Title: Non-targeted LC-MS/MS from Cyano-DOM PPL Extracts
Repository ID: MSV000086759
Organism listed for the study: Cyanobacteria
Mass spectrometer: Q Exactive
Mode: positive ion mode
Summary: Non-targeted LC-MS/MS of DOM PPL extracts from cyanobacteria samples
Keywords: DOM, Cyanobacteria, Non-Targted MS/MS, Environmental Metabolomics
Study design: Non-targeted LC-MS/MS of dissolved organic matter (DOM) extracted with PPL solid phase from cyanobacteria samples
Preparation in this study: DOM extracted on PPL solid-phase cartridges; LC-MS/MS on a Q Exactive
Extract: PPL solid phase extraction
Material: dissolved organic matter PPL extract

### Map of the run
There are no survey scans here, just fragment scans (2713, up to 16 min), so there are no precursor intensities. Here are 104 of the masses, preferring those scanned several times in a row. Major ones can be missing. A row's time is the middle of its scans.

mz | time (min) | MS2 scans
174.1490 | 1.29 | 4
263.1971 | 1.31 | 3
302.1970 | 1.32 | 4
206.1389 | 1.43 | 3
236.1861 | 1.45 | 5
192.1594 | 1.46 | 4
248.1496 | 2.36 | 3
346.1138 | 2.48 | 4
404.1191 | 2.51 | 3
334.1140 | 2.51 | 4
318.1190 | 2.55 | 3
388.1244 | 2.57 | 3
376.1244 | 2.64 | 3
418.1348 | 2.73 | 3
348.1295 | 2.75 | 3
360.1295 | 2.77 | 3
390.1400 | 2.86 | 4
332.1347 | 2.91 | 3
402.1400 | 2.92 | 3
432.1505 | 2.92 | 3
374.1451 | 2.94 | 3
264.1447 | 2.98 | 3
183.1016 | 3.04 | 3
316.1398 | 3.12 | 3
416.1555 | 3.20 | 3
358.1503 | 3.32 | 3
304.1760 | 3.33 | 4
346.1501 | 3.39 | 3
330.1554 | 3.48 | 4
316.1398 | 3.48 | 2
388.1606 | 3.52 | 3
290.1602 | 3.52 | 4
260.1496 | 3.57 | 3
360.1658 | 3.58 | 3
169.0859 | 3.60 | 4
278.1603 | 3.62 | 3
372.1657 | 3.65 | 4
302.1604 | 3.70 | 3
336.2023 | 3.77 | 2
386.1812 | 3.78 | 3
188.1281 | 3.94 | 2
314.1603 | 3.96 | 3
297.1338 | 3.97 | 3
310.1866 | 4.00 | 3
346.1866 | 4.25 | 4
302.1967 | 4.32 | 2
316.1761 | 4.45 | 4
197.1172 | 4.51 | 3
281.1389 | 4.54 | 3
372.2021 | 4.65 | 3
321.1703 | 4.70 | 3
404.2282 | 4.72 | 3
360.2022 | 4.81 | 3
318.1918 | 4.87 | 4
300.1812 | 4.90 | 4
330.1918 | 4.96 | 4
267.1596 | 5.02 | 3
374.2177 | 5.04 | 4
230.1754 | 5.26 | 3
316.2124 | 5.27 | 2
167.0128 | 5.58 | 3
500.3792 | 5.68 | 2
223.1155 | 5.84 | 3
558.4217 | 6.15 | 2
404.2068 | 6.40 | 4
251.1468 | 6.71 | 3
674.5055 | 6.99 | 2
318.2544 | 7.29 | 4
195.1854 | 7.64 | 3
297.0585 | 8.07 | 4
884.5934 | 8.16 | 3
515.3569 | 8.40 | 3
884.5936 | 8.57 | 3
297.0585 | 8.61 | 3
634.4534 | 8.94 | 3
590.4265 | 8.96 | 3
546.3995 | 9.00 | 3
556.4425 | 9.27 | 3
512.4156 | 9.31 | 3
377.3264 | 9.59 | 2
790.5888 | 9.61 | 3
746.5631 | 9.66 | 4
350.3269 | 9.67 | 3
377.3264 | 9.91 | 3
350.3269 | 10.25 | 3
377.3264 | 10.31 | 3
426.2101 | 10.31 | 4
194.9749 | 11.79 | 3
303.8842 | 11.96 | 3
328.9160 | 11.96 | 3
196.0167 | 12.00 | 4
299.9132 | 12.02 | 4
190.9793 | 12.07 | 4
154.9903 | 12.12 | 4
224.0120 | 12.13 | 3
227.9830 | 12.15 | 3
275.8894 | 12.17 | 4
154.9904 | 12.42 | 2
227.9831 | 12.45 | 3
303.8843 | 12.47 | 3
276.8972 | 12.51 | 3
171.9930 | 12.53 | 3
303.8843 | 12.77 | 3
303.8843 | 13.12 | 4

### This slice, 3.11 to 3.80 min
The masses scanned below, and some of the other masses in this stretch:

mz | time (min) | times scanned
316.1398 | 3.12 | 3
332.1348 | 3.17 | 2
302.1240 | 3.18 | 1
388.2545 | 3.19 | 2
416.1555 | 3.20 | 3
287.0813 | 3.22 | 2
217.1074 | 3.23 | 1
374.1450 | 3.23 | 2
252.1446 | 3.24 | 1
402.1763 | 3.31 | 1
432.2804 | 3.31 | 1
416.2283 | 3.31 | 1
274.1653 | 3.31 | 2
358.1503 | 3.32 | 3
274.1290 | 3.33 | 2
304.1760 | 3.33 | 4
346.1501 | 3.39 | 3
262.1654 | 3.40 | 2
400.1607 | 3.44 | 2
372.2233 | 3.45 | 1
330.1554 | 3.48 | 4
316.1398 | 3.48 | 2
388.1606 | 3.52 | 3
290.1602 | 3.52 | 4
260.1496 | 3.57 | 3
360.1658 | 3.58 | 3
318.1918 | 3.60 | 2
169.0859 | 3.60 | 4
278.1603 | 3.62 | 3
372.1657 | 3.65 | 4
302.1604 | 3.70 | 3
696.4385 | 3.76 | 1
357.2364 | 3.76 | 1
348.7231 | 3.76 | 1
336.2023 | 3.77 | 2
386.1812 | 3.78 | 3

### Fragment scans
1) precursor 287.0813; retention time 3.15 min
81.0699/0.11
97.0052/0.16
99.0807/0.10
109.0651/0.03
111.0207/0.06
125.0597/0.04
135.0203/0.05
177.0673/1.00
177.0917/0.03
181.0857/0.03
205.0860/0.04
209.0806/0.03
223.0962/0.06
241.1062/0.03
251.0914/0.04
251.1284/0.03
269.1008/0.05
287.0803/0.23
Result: Likely CCC1(COP(C)(=O)OC)COP(C)(=O)OC1 (C9H20O6P2, [M+H]+). Likely class: Organooxygen compounds.
Assigned peaks:
- 287.0803 C9H21O6P2+ precursor
- 177.0673 C7H14O3P+ from *CC1(CC)COP(C)(=O)OC1
- 135.0203 C4H8O3P+
- 125.0597 C7H9O2+
- 111.0207 C2H8O3P+
- 99.0807 C6H11O+
- 97.0052 CH6O3P+
- 81.0699 C6H9+
Structure candidates for C9H20O6P2 [M+H]+, most likely first:
- 0.74 CCC1(COP(C)(=O)OC)COP(C)(=O)OC1
- 0.26 not listed

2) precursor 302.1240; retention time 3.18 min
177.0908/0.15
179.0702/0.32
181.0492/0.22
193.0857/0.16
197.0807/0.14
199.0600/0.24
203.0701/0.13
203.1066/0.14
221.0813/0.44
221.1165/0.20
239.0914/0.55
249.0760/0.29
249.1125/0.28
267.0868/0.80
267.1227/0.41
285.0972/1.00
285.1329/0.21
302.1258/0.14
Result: Ion formula probably C13H20NO7+.
Assigned peaks:
- 302.1258 C13H20NO7+ precursor
- 285.0972 C13H17O7+ (loss of NH3)
- 267.0868 C13H15O6+ (loss of H2O + NH3)
- 249.0760 C13H13O5+ (loss of 2 H2O + NH3)
- 239.0914 C12H15O5+ (loss of CH5NO2)
- 221.0813 C12H13O4+
- 203.0701 C12H11O3+
- 199.0600 C9H11O5+
- 197.0807 C10H13O4+
- 193.0857 C11H13O3+
- 181.0492 C9H9O4+
- 179.0702 C10H11O3+
- 177.0908 C11H13O2+

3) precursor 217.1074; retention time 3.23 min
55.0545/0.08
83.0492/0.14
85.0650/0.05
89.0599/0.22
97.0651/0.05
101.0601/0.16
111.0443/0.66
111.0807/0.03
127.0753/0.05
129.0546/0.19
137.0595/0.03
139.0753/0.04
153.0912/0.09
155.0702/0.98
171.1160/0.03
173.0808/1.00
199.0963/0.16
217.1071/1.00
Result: Ion C10H17O5+, likely [M+H]+ of C10H16O5; structure open.
Assigned peaks:
- 217.1071 C10H17O5+ precursor
- 199.0963 C10H15O4+ (loss of H2O)
- 173.0808 C8H13O4+ (loss of C2H4O)
- 155.0702 C8H11O3+ (loss of C2H6O2)
- 153.0912 C9H13O2+ (loss of CH2O2 + H2O)
- 129.0546 C6H9O3+ (loss of C4H8O2)
- 127.0753 C7H11O2+ (loss of C3H6O3)
- 111.0443 C6H7O2+
- 101.0601 C5H9O2+
- 97.0651 C6H9O+
- 89.0599 C4H9O2+
- 85.0650 C5H9O+
- 83.0492 C5H7O+
- 55.0545 C4H7+
Structure candidates, most likely first:
- 0.29 Lactone G (AA-DEG), O=C1CCCCC(=O)OCCOCCO1 as [M+H]+
- 0.05 bis(2-hydroxyethyl) hexanedioate, O=C(CCCCC(=O)OCCO)OCCO as [M+H-H2O]+
- 0.66 not listed

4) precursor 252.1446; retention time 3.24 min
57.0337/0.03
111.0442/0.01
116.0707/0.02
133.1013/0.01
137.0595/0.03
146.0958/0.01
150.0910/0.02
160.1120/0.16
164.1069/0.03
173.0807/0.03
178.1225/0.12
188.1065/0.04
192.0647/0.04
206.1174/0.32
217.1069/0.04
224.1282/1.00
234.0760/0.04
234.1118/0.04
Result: Ion formula C10H22NO6+; adduct and structure open. This scan alone may not settle the call.

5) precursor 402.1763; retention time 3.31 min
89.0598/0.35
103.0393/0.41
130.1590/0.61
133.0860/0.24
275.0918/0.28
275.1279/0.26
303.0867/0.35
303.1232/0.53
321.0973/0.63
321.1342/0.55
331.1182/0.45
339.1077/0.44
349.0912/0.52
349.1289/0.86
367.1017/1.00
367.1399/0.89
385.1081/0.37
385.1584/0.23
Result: Ion formula C18H28NO9+; adduct and structure open.
Assigned peaks:
- 367.1399 C18H23O8+ (loss of H2O + NH3)
- 349.1289 C18H21O7+ (loss of 2 H2O + NH3)
- 339.1077 C16H19O8+
- 331.1182 C18H19O6+
- 321.1342 C17H21O6+
- 321.0973 C16H17O7+
- 303.1232 C17H19O5+
- 303.0867 C16H15O6+
- 275.1279 C16H19O4+
- 275.0918 C15H15O5+
- 133.0860 C6H13O3+
- 103.0393 C4H7O3+
- 89.0598 C4H9O2+

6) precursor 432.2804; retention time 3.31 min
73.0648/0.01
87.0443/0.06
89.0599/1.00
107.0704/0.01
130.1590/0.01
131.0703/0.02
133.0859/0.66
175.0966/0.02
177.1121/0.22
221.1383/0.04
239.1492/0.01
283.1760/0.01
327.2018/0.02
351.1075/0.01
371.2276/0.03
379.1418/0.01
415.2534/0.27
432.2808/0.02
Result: Likely Nonaethylene glycol, OCCOCCOCCOCCOCCOCCOCCOCCOCCO (C18H38O10, [M+NH4]+). Likely class: Organooxygen compounds.
Assigned peaks:
- 432.2808 C18H42NO10+ precursor
- 415.2534 C18H39O10+ (loss of NH3)
- 221.1383 C10H21O5+ from *CCOCCOCCOCCOCCO
- 177.1121 C8H17O4+ from *CCOCCOCCOCCO
- 133.0859 C6H13O3+ from *CCOCCOCCO
- 89.0599 C4H9O2+ from *CCOCCO
- 87.0443 C4H7O2+
Structure candidates for C18H38O10 [M+NH4]+, most likely first:
- 0.88 Nonaethylene glycol, OCCOCCOCCOCCOCCOCCOCCOCCOCCO
- 0.12 not listed

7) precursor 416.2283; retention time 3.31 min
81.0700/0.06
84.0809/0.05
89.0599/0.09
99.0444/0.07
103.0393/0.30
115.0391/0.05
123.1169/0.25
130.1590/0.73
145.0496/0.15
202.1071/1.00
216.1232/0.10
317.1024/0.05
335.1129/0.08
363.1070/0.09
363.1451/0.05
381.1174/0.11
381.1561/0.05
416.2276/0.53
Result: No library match. Formula candidates: C20H34NO8+ 0.33. Small ions: 130.1590 C8H20N+, 123.1169 C9H15+, 115.0391 C5H7O3+, 103.0393 C4H7O3+, 99.0444 C5H7O2+, 89.0599 C4H9O2+, 81.0700 C6H9+.

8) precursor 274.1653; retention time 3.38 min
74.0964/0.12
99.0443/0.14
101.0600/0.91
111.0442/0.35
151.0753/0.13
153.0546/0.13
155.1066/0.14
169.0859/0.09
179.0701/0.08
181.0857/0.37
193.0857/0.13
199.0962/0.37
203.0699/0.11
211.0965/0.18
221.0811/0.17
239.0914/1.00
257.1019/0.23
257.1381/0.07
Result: Ion formula probably C13H24NO5+.
Assigned peaks:
- 257.1381 C13H21O5+ (loss of NH3)
- 211.0965 C11H15O4+
- 199.0962 C10H15O4+ (loss of C3H9NO)
- 193.0857 C11H13O3+
- 181.0857 C10H13O3+
- 179.0701 C10H11O3+
- 169.0859 C9H13O3+
- 155.1066 C9H15O2+
- 111.0442 C6H7O2+
- 101.0600 C5H9O2+
- 99.0443 C5H7O2+

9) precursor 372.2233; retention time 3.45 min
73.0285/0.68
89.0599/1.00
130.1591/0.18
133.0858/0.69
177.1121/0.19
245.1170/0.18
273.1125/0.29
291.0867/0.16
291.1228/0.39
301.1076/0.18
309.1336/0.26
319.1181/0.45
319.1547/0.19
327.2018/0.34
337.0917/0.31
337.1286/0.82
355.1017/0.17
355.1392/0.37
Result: Ion formula probably C15H34NO9+. This scan alone may not settle the call. Some main peaks are unassigned, so the spectrum may be mixed.

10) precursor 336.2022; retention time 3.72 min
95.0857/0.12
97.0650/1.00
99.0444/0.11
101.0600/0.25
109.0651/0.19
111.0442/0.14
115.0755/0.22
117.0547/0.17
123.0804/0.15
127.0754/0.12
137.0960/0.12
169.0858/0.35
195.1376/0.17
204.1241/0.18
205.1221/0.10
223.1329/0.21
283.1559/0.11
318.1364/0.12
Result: Ion C15H30NO7+, likely [M+NH4]+ of C15H26O7; structure open.
Assigned peaks:
- 283.1559 C15H23O5+ (loss of 2 H2O + NH3)
- 223.1329 C13H19O3+
- 205.1221 C13H17O2+
- 204.1241 C9H18NO4+
- 195.1376 C12H19O2+
- 169.0858 C9H13O3+
- 137.0960 C9H13O+
- 127.0754 C7H11O2+
- 123.0804 C8H11O+
- 117.0547 C5H9O3+
- 115.0755 C6H11O2+
- 111.0442 C6H7O2+
- 109.0651 C7H9O+
- 101.0600 C5H9O2+
- 99.0444 C5H7O2+
- 97.0650 C6H9O+
- 95.0857 C7H11+

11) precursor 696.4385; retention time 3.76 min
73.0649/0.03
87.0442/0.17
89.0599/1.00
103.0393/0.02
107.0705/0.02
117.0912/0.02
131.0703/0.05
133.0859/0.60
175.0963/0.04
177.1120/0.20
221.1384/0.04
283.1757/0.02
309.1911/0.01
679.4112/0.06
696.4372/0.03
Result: Likely HO-PEG15-OH, OCCOCCOCCOCCOCCOCCOCCOCCOCCOCCOCCOCCOCCOCCOCCO (C30H62O16, [M+NH4]+).
Assigned peaks:
- 696.4372 C30H66NO16+ precursor
- 679.4112 C30H63O16+ (loss of NH3)
- 221.1384 C10H21O5+ from *CCOCCOCCOCCOCCO
- 177.1120 C8H17O4+ from *CCOCCOCCOCCO
- 133.0859 C6H13O3+ from *CCOCCOCCO
- 131.0703 C6H11O3+
- 89.0599 C4H9O2+ from *CCOCCO
- 87.0442 C4H7O2+
Structure candidates for C30H62O16 [M+NH4]+, most likely first:
- 0.89 HO-PEG15-OH, OCCOCCOCCOCCOCCOCCOCCOCCOCCOCCOCCOCCOCCOCCOCCO
- 0.11 not listed

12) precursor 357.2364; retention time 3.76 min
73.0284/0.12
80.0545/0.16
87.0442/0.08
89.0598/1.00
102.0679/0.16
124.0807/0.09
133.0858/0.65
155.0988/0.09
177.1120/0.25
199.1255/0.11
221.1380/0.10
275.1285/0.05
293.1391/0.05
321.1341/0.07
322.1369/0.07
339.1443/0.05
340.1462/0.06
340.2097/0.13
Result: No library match. Formula: undetermined. Losses from the precursor: NH3 to 340.2097. Small ions: 89.0598 C4H9O2+, 87.0442 C4H7O2+, 73.0284 C3H5O2+. Commonly read as 89.0598 (polyethylene glycol unit), though other structures fit.

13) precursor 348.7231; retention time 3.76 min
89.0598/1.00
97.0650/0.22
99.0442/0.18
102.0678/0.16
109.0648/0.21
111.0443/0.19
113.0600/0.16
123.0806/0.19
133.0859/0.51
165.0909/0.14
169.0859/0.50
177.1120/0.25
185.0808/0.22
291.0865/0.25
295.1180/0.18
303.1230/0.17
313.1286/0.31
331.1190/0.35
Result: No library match. Formula: undetermined. Small ions: 113.0600 C6H9O2+, 111.0443 C6H7O2+, 97.0650 C6H9O+, 89.0598 C4H9O2+. Commonly read as 89.0598 (polyethylene glycol unit), though other structures fit.

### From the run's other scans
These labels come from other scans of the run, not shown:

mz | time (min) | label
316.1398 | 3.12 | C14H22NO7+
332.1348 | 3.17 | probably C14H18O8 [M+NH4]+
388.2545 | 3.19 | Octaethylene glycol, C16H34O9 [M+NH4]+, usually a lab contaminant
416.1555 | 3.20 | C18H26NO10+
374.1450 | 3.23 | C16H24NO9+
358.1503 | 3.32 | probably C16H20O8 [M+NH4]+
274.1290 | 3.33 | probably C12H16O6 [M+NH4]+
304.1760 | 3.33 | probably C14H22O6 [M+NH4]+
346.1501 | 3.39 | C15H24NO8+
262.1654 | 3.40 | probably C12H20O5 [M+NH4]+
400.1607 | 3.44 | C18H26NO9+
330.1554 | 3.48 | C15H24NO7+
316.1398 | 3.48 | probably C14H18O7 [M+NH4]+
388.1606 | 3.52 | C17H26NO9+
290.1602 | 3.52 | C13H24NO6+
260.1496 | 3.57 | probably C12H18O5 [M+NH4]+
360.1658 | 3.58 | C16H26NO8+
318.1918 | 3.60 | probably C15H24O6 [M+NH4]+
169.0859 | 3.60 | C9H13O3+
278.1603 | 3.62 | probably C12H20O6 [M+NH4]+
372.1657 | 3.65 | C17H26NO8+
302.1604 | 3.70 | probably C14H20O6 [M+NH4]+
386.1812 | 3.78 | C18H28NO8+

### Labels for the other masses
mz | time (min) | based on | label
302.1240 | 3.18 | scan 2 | tentatively C13H20NO7+
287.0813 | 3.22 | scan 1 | likely CCC1(COP(C)(=O)OC)COP(C)(=O)OC1, C9H20O6P2 [M+H]+, usually a lab contaminant
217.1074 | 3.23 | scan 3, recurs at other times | probably C10H16O5 [M+H]+ (perhaps background, or a peak's tail)
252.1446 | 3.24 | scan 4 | probably C10H22NO6+
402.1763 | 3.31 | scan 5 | C18H28NO9+
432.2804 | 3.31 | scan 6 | likely Nonaethylene glycol, C18H38O10 [M+NH4]+, usually a lab contaminant
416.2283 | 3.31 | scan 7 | unknown
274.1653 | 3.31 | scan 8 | tentatively C13H24NO5+
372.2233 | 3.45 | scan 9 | tentatively C15H34NO9+ (the spectrum may be mixed)
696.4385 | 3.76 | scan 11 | likely HO-PEG15-OH, C30H62O16 [M+NH4]+, usually a lab contaminant
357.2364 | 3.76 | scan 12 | unknown
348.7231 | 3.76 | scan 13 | unknown
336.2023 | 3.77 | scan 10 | probably C15H26O7 [M+NH4]+